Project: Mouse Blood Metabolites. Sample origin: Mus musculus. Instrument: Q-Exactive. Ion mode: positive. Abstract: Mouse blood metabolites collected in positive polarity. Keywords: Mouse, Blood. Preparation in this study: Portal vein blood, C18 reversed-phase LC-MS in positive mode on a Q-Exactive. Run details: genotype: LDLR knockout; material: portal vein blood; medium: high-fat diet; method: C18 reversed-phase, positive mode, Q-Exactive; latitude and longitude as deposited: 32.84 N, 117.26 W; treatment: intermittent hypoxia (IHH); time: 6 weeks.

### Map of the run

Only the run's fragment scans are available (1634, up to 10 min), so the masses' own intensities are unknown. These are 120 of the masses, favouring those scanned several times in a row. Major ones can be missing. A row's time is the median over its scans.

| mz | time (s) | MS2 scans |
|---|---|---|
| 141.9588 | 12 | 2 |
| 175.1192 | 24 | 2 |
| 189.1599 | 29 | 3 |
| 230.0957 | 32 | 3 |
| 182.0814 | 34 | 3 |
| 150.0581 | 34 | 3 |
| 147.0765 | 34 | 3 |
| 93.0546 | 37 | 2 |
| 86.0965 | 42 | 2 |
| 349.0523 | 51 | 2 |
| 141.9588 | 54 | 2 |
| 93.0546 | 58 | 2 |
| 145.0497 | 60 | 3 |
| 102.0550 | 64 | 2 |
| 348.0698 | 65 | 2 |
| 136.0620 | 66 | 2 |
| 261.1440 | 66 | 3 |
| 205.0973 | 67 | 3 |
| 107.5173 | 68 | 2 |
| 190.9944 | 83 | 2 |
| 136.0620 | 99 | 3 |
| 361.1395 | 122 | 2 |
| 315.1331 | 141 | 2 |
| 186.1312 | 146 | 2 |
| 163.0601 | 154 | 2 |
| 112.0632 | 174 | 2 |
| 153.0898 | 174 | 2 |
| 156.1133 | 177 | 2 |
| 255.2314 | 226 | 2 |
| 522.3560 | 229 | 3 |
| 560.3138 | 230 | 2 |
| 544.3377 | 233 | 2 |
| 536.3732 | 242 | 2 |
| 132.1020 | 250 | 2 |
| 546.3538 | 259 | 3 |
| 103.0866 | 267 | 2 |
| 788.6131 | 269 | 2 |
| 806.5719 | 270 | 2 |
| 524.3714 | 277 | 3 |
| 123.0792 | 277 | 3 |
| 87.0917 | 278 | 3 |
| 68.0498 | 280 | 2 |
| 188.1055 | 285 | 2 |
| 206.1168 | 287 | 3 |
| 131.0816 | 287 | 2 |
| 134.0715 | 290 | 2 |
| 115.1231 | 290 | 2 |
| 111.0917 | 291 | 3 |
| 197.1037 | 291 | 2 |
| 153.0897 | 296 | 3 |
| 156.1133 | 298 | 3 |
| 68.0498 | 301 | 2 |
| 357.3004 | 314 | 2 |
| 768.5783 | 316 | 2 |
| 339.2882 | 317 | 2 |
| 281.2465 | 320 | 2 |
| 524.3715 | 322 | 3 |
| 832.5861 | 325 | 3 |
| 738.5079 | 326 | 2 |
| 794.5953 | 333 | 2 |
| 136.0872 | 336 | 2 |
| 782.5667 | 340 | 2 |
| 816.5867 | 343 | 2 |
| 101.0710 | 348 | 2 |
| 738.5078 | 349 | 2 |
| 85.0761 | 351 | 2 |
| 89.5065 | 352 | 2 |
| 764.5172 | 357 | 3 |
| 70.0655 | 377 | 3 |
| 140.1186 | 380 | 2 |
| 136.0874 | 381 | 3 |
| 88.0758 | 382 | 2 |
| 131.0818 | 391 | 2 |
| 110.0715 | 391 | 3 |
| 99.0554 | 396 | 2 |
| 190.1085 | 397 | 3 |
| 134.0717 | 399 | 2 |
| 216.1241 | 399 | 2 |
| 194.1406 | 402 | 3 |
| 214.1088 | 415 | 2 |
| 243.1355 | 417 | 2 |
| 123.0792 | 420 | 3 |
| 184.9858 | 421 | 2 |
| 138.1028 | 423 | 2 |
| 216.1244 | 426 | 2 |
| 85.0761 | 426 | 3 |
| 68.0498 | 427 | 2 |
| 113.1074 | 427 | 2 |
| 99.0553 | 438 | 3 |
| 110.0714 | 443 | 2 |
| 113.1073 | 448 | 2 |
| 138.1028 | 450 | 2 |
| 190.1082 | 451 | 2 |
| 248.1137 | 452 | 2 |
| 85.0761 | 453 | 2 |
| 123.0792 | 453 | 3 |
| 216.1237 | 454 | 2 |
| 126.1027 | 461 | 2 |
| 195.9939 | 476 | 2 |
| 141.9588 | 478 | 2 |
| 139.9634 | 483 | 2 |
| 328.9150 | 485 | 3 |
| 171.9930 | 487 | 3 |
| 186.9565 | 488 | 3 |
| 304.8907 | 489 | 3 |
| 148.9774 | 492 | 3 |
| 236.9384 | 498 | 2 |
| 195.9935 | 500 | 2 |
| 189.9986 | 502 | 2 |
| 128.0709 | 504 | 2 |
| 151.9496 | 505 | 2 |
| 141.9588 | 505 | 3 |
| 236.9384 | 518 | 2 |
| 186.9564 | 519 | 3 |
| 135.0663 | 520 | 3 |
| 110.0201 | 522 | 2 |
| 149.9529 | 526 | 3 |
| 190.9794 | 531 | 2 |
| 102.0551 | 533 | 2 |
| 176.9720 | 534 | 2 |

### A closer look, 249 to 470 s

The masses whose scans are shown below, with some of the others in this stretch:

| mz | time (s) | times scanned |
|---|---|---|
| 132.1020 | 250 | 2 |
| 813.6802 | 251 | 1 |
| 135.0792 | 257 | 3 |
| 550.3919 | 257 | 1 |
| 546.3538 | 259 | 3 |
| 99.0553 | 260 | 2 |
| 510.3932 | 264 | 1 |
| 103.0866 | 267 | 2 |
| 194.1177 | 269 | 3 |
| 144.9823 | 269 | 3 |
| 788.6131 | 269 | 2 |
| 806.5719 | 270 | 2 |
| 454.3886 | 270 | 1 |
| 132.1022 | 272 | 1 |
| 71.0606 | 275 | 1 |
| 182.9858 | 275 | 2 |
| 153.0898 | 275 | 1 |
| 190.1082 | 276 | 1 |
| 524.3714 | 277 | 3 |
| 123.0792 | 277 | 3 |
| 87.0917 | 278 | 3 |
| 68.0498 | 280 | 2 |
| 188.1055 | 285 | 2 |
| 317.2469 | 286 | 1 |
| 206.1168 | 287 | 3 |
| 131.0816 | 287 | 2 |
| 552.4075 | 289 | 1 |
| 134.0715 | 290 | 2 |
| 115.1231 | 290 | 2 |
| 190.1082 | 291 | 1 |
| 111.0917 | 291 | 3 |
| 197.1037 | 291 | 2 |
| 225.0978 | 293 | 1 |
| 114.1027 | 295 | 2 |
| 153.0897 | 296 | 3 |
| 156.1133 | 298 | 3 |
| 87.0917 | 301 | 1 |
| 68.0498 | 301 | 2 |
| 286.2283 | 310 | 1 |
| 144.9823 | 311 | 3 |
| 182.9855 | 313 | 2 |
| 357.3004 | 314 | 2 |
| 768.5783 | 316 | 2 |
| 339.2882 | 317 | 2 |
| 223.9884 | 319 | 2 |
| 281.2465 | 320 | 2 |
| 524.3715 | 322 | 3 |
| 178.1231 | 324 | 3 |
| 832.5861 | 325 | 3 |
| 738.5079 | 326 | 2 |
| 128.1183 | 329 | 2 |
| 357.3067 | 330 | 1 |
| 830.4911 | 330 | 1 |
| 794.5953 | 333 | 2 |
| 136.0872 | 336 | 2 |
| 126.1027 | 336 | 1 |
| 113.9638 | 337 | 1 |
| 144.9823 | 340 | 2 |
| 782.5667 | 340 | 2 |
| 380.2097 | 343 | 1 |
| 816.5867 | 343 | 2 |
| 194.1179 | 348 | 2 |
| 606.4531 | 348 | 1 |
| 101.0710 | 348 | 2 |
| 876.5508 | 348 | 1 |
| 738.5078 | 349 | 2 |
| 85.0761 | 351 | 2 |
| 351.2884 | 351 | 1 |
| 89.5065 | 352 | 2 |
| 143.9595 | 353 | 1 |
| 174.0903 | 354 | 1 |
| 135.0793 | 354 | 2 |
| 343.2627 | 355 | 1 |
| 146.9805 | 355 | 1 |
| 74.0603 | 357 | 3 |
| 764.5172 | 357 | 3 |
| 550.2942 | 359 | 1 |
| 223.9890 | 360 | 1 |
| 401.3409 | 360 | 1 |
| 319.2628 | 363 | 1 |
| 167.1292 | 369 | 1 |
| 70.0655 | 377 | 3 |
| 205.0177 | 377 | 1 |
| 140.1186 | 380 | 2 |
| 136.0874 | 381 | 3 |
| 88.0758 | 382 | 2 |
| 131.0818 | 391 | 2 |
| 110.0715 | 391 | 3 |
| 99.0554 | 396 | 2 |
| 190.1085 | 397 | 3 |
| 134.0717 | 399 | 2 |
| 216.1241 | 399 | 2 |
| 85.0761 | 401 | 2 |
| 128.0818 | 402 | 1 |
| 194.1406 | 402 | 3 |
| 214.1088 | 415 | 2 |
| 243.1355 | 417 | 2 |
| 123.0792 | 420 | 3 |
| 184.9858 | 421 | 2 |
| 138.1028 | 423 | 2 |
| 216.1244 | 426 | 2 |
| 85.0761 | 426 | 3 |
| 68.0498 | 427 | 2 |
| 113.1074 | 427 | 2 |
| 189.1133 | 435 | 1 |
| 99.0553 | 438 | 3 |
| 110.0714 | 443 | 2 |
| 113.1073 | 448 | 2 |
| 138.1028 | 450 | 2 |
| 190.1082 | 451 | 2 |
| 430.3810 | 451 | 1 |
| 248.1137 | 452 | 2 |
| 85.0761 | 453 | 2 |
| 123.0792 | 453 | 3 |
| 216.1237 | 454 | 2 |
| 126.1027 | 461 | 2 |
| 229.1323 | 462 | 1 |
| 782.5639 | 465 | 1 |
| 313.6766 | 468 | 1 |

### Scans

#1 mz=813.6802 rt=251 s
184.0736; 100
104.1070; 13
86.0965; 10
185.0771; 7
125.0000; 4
SM 42:2;O2, C47H93N2O6P, [M+H]+; sphingomyelin by its class-specific fragments.
Peak assignments: 184.0736: C5H15NO4P+ | 125.0000: C2H6O4P+ | 104.1070: C5H14NO+ | 86.0965: C5H12N+

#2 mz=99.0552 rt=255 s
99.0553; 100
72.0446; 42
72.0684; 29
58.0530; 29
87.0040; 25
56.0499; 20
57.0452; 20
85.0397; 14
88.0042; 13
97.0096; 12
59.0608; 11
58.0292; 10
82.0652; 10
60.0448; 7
Likely formula C4H6N2O ([M+H]+, ion C4H7N2O+).
Peak assignments: 99.0553: precursor | 85.0397: C3H5N2O+ (loss of CH2) | 72.0446: C3H6NO+ (loss of HCN) | 60.0448: C2H6NO+ (loss of C2HN) | 58.0292: C2H4NO+ (loss of C2H3N) | 57.0452: C2H5N2+ (loss of C2H2O) | 56.0499: C3H6N+ (loss of HNCO)

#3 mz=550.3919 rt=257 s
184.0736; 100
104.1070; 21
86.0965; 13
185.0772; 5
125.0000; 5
[M+H]+ of LPC 20:1, C28H56NO7P.
Peak assignments: 184.0736: C5H15NO4P+ | 125.0000: C2H6O4P+ | 104.1070: C5H14NO+ | 86.0965: C5H12N+

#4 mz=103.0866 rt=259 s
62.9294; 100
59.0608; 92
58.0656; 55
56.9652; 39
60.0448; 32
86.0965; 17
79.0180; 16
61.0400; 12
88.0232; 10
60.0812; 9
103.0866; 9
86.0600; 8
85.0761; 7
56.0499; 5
Likely formula C4H10N2O ([M+H]+, ion C4H11N2O+).
Peak assignments: 103.0866: precursor | 86.0600: C4H8NO+ (loss of NH3) | 85.0761: C4H9N2+ (loss of H2O) | 60.0812: C3H10N+ (loss of HNCO) | 60.0448: C2H6NO+ (loss of C2H5N) | 59.0608: C2H7N2+ (loss of C2H4O) | 58.0656: C3H8N+ (loss of CH3NO) | 56.0499: C3H6N+ (loss of CH5NO)
Chance of each structure for C4H10N2O [M+H]+: 1,4,5-oxadiazepane, C1COCCNN1 (0.06) | 2-methyl-1,3,4-oxadiazinane, CC1NNCCO1 (0.05) | 2,5-dimethyl-1,3,4-oxadiazolidine, CC1NNC(C)O1 (0.04) | something else (0.85)

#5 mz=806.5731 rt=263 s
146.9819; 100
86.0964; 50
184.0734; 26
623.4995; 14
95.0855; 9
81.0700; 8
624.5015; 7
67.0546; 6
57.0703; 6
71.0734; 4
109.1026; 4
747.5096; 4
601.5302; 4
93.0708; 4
Ion formula probably C44H82NNaO8P+. This scan alone may not settle the call.
Peak assignments: 146.9819: C2H5NaO4P+ | 95.0855: C7H11+ | 86.0964: C5H12N+ | 81.0700: C6H9+ | 67.0546: C5H7+ | 57.0703: C4H9+

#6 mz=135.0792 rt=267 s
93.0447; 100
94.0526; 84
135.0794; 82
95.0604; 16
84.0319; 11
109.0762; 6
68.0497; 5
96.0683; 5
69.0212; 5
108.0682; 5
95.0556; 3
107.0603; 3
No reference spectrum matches. No formula scored well. By mass alone: 95.0604 C5H7N2+, 93.0447 C5H5N2+.

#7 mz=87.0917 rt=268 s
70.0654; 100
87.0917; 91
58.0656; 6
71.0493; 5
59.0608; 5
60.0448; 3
[M+H]+ of C4H10N2; best candidate, uncertain: Piperazine, C1CNCCN1.
Peak assignments: 87.0917: precursor | 70.0654: C4H8N+ (loss of NH3) | 59.0608: C2H7N2+ (loss of C2H4) | 58.0656: C3H8N+ (loss of CH3N)
Chance of each structure for C4H10N2 [M+H]+: Piperazine, C1CNCCN1 (0.70) | pyrrolidin-3-amine, NC1CCNC1 (0.04) | something else (0.26)

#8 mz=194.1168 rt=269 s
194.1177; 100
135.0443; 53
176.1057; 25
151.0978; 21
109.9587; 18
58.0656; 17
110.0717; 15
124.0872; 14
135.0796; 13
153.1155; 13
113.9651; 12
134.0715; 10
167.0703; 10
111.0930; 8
The ion is C11H16NO2+. This scan alone may not settle the call.

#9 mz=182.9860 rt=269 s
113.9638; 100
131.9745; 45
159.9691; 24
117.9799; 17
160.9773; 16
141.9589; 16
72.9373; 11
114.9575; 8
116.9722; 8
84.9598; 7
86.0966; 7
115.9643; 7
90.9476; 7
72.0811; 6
Reads as inorganic or metal-containing ion.

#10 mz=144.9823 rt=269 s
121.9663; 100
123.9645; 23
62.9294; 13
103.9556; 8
Reads as inorganic or metal-containing ion.

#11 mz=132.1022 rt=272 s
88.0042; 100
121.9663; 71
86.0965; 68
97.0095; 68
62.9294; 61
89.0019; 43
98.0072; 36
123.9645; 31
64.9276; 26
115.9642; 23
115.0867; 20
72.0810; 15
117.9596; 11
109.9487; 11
The ion is C6H14NO2+. Some main peaks are unassigned, so the spectrum may be mixed.

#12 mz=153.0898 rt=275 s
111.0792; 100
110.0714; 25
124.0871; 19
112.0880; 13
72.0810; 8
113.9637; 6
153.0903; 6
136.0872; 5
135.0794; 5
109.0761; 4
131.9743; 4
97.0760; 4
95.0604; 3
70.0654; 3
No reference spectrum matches. No formula scored well. Precursor loses C2H2O to 111.0792. By mass alone: 72.0810 C4H10N+.

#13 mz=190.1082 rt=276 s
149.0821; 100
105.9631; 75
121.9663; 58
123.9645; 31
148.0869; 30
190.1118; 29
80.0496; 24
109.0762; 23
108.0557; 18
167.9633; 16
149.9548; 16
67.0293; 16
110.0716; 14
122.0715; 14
Ion formula probably C9H12N5+.
Peak assignments: 149.0821: C7H9N4+ (loss of C2H3N) | 148.0869: C8H10N3+ (loss of CH2N2) | 122.0715: C6H8N3+ (loss of C3H4N2) | 110.0716: C5H8N3+ (loss of C4H4N2) | 109.0762: C6H9N2+ (loss of C3H3N3) | 108.0557: C5H6N3+ (loss of C4H6N2) | 80.0496: C5H6N+ | 67.0293: C3H3N2+

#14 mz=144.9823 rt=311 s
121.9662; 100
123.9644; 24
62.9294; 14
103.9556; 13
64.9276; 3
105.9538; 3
Reads as inorganic or metal-containing ion.

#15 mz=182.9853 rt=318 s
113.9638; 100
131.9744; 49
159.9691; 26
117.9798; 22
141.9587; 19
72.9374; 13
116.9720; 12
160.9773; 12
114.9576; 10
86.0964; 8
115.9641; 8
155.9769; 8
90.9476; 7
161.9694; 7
Reads as inorganic or metal-containing ion.

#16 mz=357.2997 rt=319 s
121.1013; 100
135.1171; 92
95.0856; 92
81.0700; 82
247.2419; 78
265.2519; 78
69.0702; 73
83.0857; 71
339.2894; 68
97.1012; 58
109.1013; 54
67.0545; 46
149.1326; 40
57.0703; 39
Tentatively the lipid MG 18:1 (C21H40O4, [M+H]+).
Peak assignments: 339.2894: C21H39O3+ (loss of H2O) | 265.2519: C18H33O+ (loss of C3H8O3) | 247.2419: C18H31+ | 149.1326: C11H17+ | 135.1171: C10H15+ | 121.1013: C9H13+ | 109.1013: C8H13+ | 97.1012: C7H13+ | 95.0856: C7H11+ | 83.0857: C6H11+ | 81.0700: C6H9+ | 69.0702: C5H9+ | 67.0545: C5H7+ | 57.0703: C4H9+

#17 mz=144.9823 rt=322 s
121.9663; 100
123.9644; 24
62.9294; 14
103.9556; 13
Reads as inorganic or metal-containing ion.

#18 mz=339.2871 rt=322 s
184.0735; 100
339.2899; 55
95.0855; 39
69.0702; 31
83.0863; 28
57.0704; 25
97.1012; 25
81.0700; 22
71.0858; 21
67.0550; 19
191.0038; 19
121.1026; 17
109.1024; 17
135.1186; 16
Elutes with scan 16, and the two masses fit one molecule, C21H40O4, as [M+H]+ there and [M+H-H2O]+ here. From this scan alone: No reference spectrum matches. No formula scored well. By mass alone: 97.1012 C7H13+, 95.0855 C7H11+, 83.0863 C6H11+, 81.0700 C6H9+, 71.0858 C5H11+, 69.0702 C5H9+, 67.0550 C5H7+, 57.0704 C4H9+.

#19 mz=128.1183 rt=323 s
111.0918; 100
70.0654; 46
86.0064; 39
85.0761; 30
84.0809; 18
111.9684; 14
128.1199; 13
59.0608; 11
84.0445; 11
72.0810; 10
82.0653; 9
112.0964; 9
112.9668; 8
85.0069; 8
Likely formula C6H13N3 ([M+H]+, ion C6H14N3+).
Peak assignments: 111.0918: C6H11N2+ (loss of NH3) | 85.0761: C4H9N2+ (loss of C2H5N) | 84.0809: C5H10N+ (loss of CH4N2) | 82.0653: C5H8N+ (loss of CH6N2) | 72.0810: C4H10N+ (loss of C2H4N2) | 70.0654: C4H8N+ (loss of C2H6N2) | 59.0608: C2H7N2+ (loss of C4H7N)

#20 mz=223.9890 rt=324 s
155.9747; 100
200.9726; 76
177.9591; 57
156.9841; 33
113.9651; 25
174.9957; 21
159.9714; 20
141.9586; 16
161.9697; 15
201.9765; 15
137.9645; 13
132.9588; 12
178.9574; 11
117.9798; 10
Reads as inorganic or metal-containing ion.

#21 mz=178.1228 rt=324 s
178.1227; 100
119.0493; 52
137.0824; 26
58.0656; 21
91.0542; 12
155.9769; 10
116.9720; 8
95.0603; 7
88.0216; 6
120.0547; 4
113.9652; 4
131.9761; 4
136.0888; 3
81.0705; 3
Likely formula C11H16NO ([M]+, ion C11H16NO+).
Peak assignments: 178.1227: precursor | 119.0493: C8H7O+ (loss of C3H9N) | 91.0542: C7H7+ (loss of C4H9NO) | 81.0705: C6H9+ (loss of C5H7NO) | 58.0656: C3H8N+
Chance of each structure for C11H16NO [M]+: (2-formylphenyl)methyl-trimethylazanium, C[N+](C)(C)Cc1ccccc1C=O (0.34) | trimethyl(phenacyl)azanium, C[N+](C)(C)CC(=O)c1ccccc1 (0.18) | (3-formylphenyl)methyl-trimethylazanium, C[N+](C)(C)Cc1cccc(C=O)c1 (0.16) | (4-formylphenyl)methyl-trimethylazanium, C[N+](C)(C)Cc1ccc(C=O)cc1 (0.05) | something else (0.27)

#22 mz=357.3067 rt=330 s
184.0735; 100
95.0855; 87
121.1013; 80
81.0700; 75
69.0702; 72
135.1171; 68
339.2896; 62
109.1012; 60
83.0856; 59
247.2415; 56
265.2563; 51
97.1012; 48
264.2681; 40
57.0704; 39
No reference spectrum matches. No formula scored well. By mass alone: 135.1171 C10H15+, 121.1013 C9H13+, 109.1012 C8H13+, 97.1012 C7H13+, 95.0855 C7H11+, 83.0856 C6H11+, 81.0700 C6H9+, 69.0702 C5H9+, 57.0704 C4H9+.

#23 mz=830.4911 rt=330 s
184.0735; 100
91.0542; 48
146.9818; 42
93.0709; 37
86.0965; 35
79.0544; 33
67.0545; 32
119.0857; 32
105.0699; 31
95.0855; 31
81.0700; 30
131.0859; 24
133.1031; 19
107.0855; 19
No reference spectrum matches. No formula scored well. By mass alone: 131.0859 C10H11+, 119.0857 C9H11+, 107.0855 C8H11+, 105.0699 C8H9+, 95.0855 C7H11+, 93.0709 C7H9+, 91.0542 C7H7+, 86.0965 C5H12N+, 81.0700 C6H9+, 79.0544 C6H7+, 67.0545 C5H7+. Possible markers: 91.0542 (benzyl or tropylium).

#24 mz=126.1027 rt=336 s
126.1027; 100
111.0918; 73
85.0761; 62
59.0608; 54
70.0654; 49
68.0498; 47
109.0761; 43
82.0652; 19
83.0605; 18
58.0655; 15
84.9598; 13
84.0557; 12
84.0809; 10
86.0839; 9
The ion is C6H12N3+.
Peak assignments: 126.1027: precursor | 109.0761: C6H9N2+ (loss of NH3) | 85.0761: C4H9N2+ (loss of C2H3N) | 84.0809: C5H10N+ (loss of CH2N2) | 84.0557: C3H6N3+ (loss of C3H6) | 83.0605: C4H7N2+ (loss of C2H5N) | 82.0652: C5H8N+ (loss of CH4N2) | 70.0654: C4H8N+ (loss of C2H4N2) | 68.0498: C4H6N+ (loss of C2H6N2) | 59.0608: C2H7N2+ (loss of C4H5N) | 58.0655: C3H8N+ (loss of C3H4N2)

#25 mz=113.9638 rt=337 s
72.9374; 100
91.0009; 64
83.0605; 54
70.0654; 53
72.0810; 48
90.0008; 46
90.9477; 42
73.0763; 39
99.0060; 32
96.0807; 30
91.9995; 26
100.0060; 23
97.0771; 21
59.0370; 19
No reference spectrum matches. No formula scored well.

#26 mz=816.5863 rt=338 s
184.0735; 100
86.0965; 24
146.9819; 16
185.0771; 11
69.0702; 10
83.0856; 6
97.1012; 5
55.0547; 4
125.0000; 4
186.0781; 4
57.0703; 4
Ion formula probably C46H84NNaO7P+. Class: Glycerophospholipids.
Peak assignments: 146.9819: C2H5NaO4P+ | 97.1012: C7H13+ | 86.0965: C5H12N+ | 83.0856: C6H11+ | 69.0702: C5H9+ | 55.0547: C4H7+

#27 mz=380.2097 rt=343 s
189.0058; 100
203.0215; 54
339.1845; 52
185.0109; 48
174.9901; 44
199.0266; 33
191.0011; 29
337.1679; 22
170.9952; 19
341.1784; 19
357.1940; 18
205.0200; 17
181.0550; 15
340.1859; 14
Reads as metal adduct ion.

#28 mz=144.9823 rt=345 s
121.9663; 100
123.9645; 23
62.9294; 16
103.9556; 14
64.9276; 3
Reads as inorganic or metal-containing ion.

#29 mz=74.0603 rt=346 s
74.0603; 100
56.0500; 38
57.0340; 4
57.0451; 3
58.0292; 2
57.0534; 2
Likely formula C3H7NO ([M+H]+, ion C3H8NO+).
Peak assignments: 74.0603: precursor | 58.0292: C2H4NO+ (loss of CH4) | 57.0340: C3H5O+ (loss of NH3) | 56.0500: C3H6N+ (loss of H2O)
Chance of each structure for C3H7NO [M+H]+: Aminoacetone, CC(=O)CN (0.42) | Acetone oxime, CC(C)=NO (0.06) | N-Methylacetamide, CNC(C)=O (0.03) | 3-Aminopropanal, NCCC=O (0.03) | something else (0.46)

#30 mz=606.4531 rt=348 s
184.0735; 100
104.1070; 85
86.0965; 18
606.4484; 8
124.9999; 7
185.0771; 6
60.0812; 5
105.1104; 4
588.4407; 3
Likely the lipid LPC 24:1 (C32H64NO7P, [M+H]+).
Peak assignments: 606.4484: precursor | 184.0735: C5H15NO4P+ | 124.9999: C2H6O4P+ | 104.1070: C5H14NO+ | 86.0965: C5H12N+ | 60.0812: C3H10N+

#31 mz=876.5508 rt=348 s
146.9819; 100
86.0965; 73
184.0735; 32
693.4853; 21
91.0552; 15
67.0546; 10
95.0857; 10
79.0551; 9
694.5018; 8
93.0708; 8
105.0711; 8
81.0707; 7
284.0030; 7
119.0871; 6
Likely the lipid PC 42:10 (C50H80NO8P, [M+Na]+).
Peak assignments: 146.9819: C2H5NaO4P+ | 95.0857: C7H11+ | 93.0708: C7H9+ | 91.0552: C7H7+ | 86.0965: C5H12N+ | 81.0707: C6H9+ | 79.0551: C6H7+ | 67.0546: C5H7+

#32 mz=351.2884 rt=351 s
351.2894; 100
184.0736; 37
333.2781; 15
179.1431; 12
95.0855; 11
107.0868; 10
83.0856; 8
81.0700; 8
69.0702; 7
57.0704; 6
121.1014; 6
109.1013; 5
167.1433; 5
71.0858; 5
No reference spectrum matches. No formula scored well. Precursor loses H2O to 333.2781. By mass alone: 121.1014 C9H13+, 109.1013 C8H13+, 95.0855 C7H11+, 83.0856 C6H11+, 81.0700 C6H9+, 71.0858 C5H11+, 69.0702 C5H9+, 57.0704 C4H9+.

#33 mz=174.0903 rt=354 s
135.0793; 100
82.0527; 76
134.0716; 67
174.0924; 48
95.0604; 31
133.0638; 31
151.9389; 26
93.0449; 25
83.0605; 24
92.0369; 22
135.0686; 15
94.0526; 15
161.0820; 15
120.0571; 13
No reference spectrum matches. No formula scored well.

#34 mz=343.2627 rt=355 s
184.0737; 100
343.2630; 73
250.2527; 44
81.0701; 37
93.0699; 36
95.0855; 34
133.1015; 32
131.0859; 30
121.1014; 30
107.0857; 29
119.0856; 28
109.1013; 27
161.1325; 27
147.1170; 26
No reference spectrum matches. No formula scored well. By mass alone: 161.1325 C12H17+, 147.1170 C11H15+, 133.1015 C10H13+, 131.0859 C10H11+, 121.1014 C9H13+, 119.0856 C9H11+, 109.1013 C8H13+, 107.0857 C8H11+, 95.0855 C7H11+, 93.0699 C7H9+, 81.0701 C6H9+.

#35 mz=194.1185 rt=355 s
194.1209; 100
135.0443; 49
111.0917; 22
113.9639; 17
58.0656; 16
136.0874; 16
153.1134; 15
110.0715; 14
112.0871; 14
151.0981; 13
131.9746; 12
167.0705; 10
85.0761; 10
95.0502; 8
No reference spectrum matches. No formula scored well. Precursor loses C3H9N to 135.0443. By mass alone: 95.0502 C6H7O+, 85.0761 C4H9N2+, 58.0656 C3H8N+.

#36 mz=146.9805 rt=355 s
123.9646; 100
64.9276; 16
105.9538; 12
Reads as magnesium adduct ion (MgC2H4N2O2Cl+).

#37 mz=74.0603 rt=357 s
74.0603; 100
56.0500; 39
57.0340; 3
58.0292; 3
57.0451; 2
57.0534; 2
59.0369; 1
Likely formula C3H7NO ([M+H]+, ion C3H8NO+).
Peak assignments: 74.0603: precursor | 58.0292: C2H4NO+ (loss of CH4) | 57.0340: C3H5O+ (loss of NH3) | 56.0500: C3H6N+ (loss of H2O)
Chance of each structure for C3H7NO [M+H]+: Aminoacetone, CC(=O)CN (0.42) | Acetone oxime, CC(C)=NO (0.06) | N-Methylacetamide, CNC(C)=O (0.03) | 3-Aminopropanal, NCCC=O (0.03) | something else (0.46)

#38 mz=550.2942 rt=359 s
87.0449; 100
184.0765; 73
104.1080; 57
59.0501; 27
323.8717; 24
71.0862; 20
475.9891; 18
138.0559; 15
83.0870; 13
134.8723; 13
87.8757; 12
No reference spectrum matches. Ranked ion formulas (unconfirmed): C36H40NO4+ 0.12. By mass alone: 138.0559 C7H8NO2+, 104.1080 C5H14NO+, 87.0449 C4H7O2+, 71.0862 C5H11+, 59.0501 C3H7O+. Possible markers: 104.1080 (choline).

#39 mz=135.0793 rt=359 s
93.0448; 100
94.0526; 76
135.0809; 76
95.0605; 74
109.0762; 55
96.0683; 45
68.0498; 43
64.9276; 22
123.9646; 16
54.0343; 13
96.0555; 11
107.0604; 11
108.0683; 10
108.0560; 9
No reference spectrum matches. No formula scored well. By mass alone: 107.0604 C6H7N2+, 95.0605 C5H7N2+, 93.0448 C5H5N2+, 68.0498 C4H6N+.

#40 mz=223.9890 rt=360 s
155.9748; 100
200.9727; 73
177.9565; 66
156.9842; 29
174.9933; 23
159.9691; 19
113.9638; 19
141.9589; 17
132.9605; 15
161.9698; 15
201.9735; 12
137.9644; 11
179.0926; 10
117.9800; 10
Reads as inorganic or metal-containing ion.

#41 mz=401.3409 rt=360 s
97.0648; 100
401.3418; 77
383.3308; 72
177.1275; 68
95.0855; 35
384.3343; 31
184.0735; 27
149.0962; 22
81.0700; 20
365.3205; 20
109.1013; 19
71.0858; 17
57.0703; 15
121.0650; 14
[M+H]+ of C27H44O2; best candidate, uncertain: 7-alpha-hydroxy-4-cholesten-3-one, CC(C)CCCC(C)C1CCC2C3C(O)CC4=CC(=O)CCC4(C)C3CCC12C.
Peak assignments: 401.3418: precursor | 383.3308: C27H43O+ (loss of H2O) | 365.3205: C27H41+ (loss of 2 H2O) | 177.1275: C12H17O+ | 149.0962: C10H13O+ | 121.0650: C8H9O+ | 109.1013: C8H13+ | 97.0648: C6H9O+ | 95.0855: C7H11+ | 81.0700: C6H9+ | 71.0858: C5H11+ | 57.0703: C4H9+
Chance of each structure for C27H44O2 [M+H]+: 7-alpha-hydroxy-4-cholesten-3-one, CC(C)CCCC(C)C1CCC2C3C(O)CC4=CC(=O)CCC4(C)C3CCC12C (0.52) | CC(C)CCCC(C)C1CC(O)C2C3CC=C4CC(=O)CCC4(C)C3CCC12C (0.08) | CC(C)CCCC(C)C1CCC2C3CC(O)C4=CC(=O)CCC4(C)C3CCC12C (0.06) | CC(C)CCCC(C)C1CCC2C3CCC4=CC(=O)CCC4(C)C3C(O)CC12C (0.05) | CC(C)CCCC(C)C1CCC2C3CCC4=CC(=O)CC(O)C4(C)C3CCC12C (0.04) | something else (0.25)

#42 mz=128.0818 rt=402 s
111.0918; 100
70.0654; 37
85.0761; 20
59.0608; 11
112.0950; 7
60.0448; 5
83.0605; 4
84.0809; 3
Ion formula probably C5H10N3O+. Some main peaks are unassigned, so the spectrum may be mixed.

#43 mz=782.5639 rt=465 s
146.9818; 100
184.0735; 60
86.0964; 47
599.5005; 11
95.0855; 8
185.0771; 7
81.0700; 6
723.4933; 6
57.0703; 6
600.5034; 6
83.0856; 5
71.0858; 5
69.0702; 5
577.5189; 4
Likely formula C42H82NO8P ([M+Na]+, ion C42H82NNaO8P+). Class: Glycerophospholipids.
Peak assignments: 723.4933: C39H73NaO8P+ (loss of C3H9N) | 146.9818: C2H5NaO4P+ | 95.0855: C7H11+ | 86.0964: C5H12N+ | 83.0856: C6H11+ | 81.0700: C6H9+ | 71.0858: C5H11+ | 69.0702: C5H9+ | 57.0703: C4H9+

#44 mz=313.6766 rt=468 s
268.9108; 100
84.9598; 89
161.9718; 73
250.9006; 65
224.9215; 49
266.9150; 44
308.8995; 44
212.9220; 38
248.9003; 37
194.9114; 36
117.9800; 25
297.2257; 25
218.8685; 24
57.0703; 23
Reads as inorganic or metal-containing ion.

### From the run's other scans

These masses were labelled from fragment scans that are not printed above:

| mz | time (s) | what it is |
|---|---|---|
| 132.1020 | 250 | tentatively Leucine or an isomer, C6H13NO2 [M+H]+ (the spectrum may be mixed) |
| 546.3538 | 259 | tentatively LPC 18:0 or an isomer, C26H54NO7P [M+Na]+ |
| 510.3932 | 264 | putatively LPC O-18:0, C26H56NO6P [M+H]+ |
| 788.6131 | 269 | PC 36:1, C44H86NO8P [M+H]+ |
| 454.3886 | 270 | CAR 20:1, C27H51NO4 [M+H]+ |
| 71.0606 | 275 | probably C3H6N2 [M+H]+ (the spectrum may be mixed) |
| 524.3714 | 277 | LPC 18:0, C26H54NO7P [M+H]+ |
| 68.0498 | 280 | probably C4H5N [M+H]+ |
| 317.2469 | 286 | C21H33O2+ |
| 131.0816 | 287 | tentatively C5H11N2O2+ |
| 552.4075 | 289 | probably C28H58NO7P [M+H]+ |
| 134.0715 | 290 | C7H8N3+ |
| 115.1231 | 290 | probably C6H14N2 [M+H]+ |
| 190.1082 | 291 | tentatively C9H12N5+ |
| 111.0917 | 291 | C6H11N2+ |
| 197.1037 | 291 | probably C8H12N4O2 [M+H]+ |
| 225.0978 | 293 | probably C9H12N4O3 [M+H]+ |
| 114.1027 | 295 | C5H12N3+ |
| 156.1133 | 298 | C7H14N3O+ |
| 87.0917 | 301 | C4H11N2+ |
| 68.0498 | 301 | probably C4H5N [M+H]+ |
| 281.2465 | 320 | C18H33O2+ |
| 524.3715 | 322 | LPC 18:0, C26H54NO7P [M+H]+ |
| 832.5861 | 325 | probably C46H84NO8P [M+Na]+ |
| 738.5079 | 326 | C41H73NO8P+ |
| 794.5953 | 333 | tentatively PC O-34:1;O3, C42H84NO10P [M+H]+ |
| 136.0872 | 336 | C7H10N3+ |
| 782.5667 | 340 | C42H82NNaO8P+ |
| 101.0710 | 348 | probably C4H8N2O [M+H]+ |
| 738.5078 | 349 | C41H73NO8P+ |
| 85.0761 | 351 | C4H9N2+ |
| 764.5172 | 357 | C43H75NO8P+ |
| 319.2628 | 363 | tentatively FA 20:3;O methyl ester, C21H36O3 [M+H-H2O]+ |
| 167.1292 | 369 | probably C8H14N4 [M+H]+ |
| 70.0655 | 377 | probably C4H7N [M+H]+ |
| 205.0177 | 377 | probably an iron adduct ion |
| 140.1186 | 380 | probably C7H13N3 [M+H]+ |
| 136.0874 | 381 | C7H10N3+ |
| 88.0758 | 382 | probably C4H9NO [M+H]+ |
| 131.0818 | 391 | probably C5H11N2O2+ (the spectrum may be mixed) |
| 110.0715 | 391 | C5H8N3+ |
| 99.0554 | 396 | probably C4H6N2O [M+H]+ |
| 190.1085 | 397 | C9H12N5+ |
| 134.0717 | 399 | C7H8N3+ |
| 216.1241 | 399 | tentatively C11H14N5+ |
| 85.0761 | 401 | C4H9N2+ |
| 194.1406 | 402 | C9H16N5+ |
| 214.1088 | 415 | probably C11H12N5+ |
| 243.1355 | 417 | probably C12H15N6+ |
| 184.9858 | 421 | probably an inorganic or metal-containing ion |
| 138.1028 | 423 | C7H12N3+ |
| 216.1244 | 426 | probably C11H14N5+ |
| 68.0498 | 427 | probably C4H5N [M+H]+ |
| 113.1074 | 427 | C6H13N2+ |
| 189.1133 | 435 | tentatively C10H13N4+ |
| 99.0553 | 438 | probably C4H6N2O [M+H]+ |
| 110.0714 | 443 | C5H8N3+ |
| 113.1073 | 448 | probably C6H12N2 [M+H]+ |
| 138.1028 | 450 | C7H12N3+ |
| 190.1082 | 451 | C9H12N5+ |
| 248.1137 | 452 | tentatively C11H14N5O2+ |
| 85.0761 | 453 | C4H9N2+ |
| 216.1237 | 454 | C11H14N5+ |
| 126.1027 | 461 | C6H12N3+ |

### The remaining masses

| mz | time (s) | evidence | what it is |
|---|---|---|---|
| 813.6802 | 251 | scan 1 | SM 42:2;O2, C47H93N2O6P [M+H]+ |
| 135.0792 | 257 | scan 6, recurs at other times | unassigned (perhaps background, or a peak's tail) |
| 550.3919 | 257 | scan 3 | LPC 20:1, C28H56NO7P [M+H]+ |
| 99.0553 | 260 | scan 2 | probably C4H6N2O [M+H]+ |
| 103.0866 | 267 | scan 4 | probably C4H10N2O [M+H]+ |
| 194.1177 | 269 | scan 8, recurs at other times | probably C11H16NO2+ (perhaps background, or a peak's tail) |
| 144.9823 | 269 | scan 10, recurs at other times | probably an inorganic or metal-containing ion (perhaps background, or a peak's tail) |
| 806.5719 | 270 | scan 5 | tentatively C44H82NNaO8P+ |
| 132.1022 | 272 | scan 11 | probably C6H14NO2+ (the spectrum may be mixed) |
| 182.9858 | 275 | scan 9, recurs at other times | probably an inorganic or metal-containing ion (perhaps background, or a peak's tail) |
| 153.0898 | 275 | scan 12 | unassigned |
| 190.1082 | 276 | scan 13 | tentatively C9H12N5+ |
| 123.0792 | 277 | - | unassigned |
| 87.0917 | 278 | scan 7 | tentatively Piperazine, C4H10N2 [M+H]+ |
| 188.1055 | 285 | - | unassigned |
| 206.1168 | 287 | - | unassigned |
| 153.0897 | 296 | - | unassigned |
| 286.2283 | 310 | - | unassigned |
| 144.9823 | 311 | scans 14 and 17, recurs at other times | probably an inorganic or metal-containing ion (perhaps background, or a peak's tail) |
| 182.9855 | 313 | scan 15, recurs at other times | probably an inorganic or metal-containing ion (perhaps background, or a peak's tail) |
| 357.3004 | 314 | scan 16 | tentatively MG 18:1, C21H40O4 [M+H]+ |
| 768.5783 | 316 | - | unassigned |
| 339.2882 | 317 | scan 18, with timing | probably [M+H-H2O]+ of the molecule that gives 357.3004 (tentatively MG 18:1) |
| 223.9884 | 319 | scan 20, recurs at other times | probably an inorganic or metal-containing ion (perhaps background, or a peak's tail) |
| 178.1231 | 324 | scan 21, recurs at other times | probably C11H16NO [M]+ (perhaps background, or a peak's tail) |
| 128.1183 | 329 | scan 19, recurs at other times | probably C6H13N3 [M+H]+ (perhaps background, or a peak's tail) |
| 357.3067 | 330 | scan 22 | unassigned |
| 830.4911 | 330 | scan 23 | unassigned |
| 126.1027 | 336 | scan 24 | C6H12N3+ |
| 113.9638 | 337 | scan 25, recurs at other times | unassigned (perhaps background, or a peak's tail) |
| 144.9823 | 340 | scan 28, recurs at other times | probably an inorganic or metal-containing ion (perhaps background, or a peak's tail) |
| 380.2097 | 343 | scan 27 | probably a metal adduct ion |
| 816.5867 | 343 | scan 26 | tentatively C46H84NNaO7P+ |
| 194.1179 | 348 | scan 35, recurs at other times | unassigned (perhaps background, or a peak's tail) |
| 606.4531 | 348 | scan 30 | likely LPC 24:1, C32H64NO7P [M+H]+ |
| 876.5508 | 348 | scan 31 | likely PC 42:10, C50H80NO8P [M+Na]+ |
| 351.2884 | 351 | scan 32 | unassigned |
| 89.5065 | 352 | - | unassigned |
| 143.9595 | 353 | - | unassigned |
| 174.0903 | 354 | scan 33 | unassigned |
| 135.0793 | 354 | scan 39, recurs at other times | unassigned (perhaps background, or a peak's tail) |
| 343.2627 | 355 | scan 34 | unassigned |
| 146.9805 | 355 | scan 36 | probably a magnesium adduct ion |
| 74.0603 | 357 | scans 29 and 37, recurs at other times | probably C3H7NO [M+H]+ (perhaps background, or a peak's tail) |
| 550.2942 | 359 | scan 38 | unassigned |
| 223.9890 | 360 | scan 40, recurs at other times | probably an inorganic or metal-containing ion (perhaps background, or a peak's tail) |
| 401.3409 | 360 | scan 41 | tentatively 7-alpha-hydroxy-4-cholesten-3-one, C27H44O2 [M+H]+ |
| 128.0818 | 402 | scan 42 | tentatively C5H10N3O+ (the spectrum may be mixed) |
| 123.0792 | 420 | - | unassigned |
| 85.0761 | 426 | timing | probably [M+NH4]+ of the molecule that gives 68.0498 (C4H5N) |
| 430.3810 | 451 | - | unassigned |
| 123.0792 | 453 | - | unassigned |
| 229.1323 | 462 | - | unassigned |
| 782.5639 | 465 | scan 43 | probably C42H82NO8P [M+Na]+ |
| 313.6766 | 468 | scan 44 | probably an inorganic or metal-containing ion |

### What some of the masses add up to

- At 314 s, 2 masses probably come from one molecule, tentatively MG 18:1 (C21H40O4): 357.3004 [M+H]+ and 339.2882 [M+H-H2O]+.
- At 427 s, 2 masses probably come from one molecule, C4H5N: 68.0498 [M+H]+ and 85.0761 [M+NH4]+.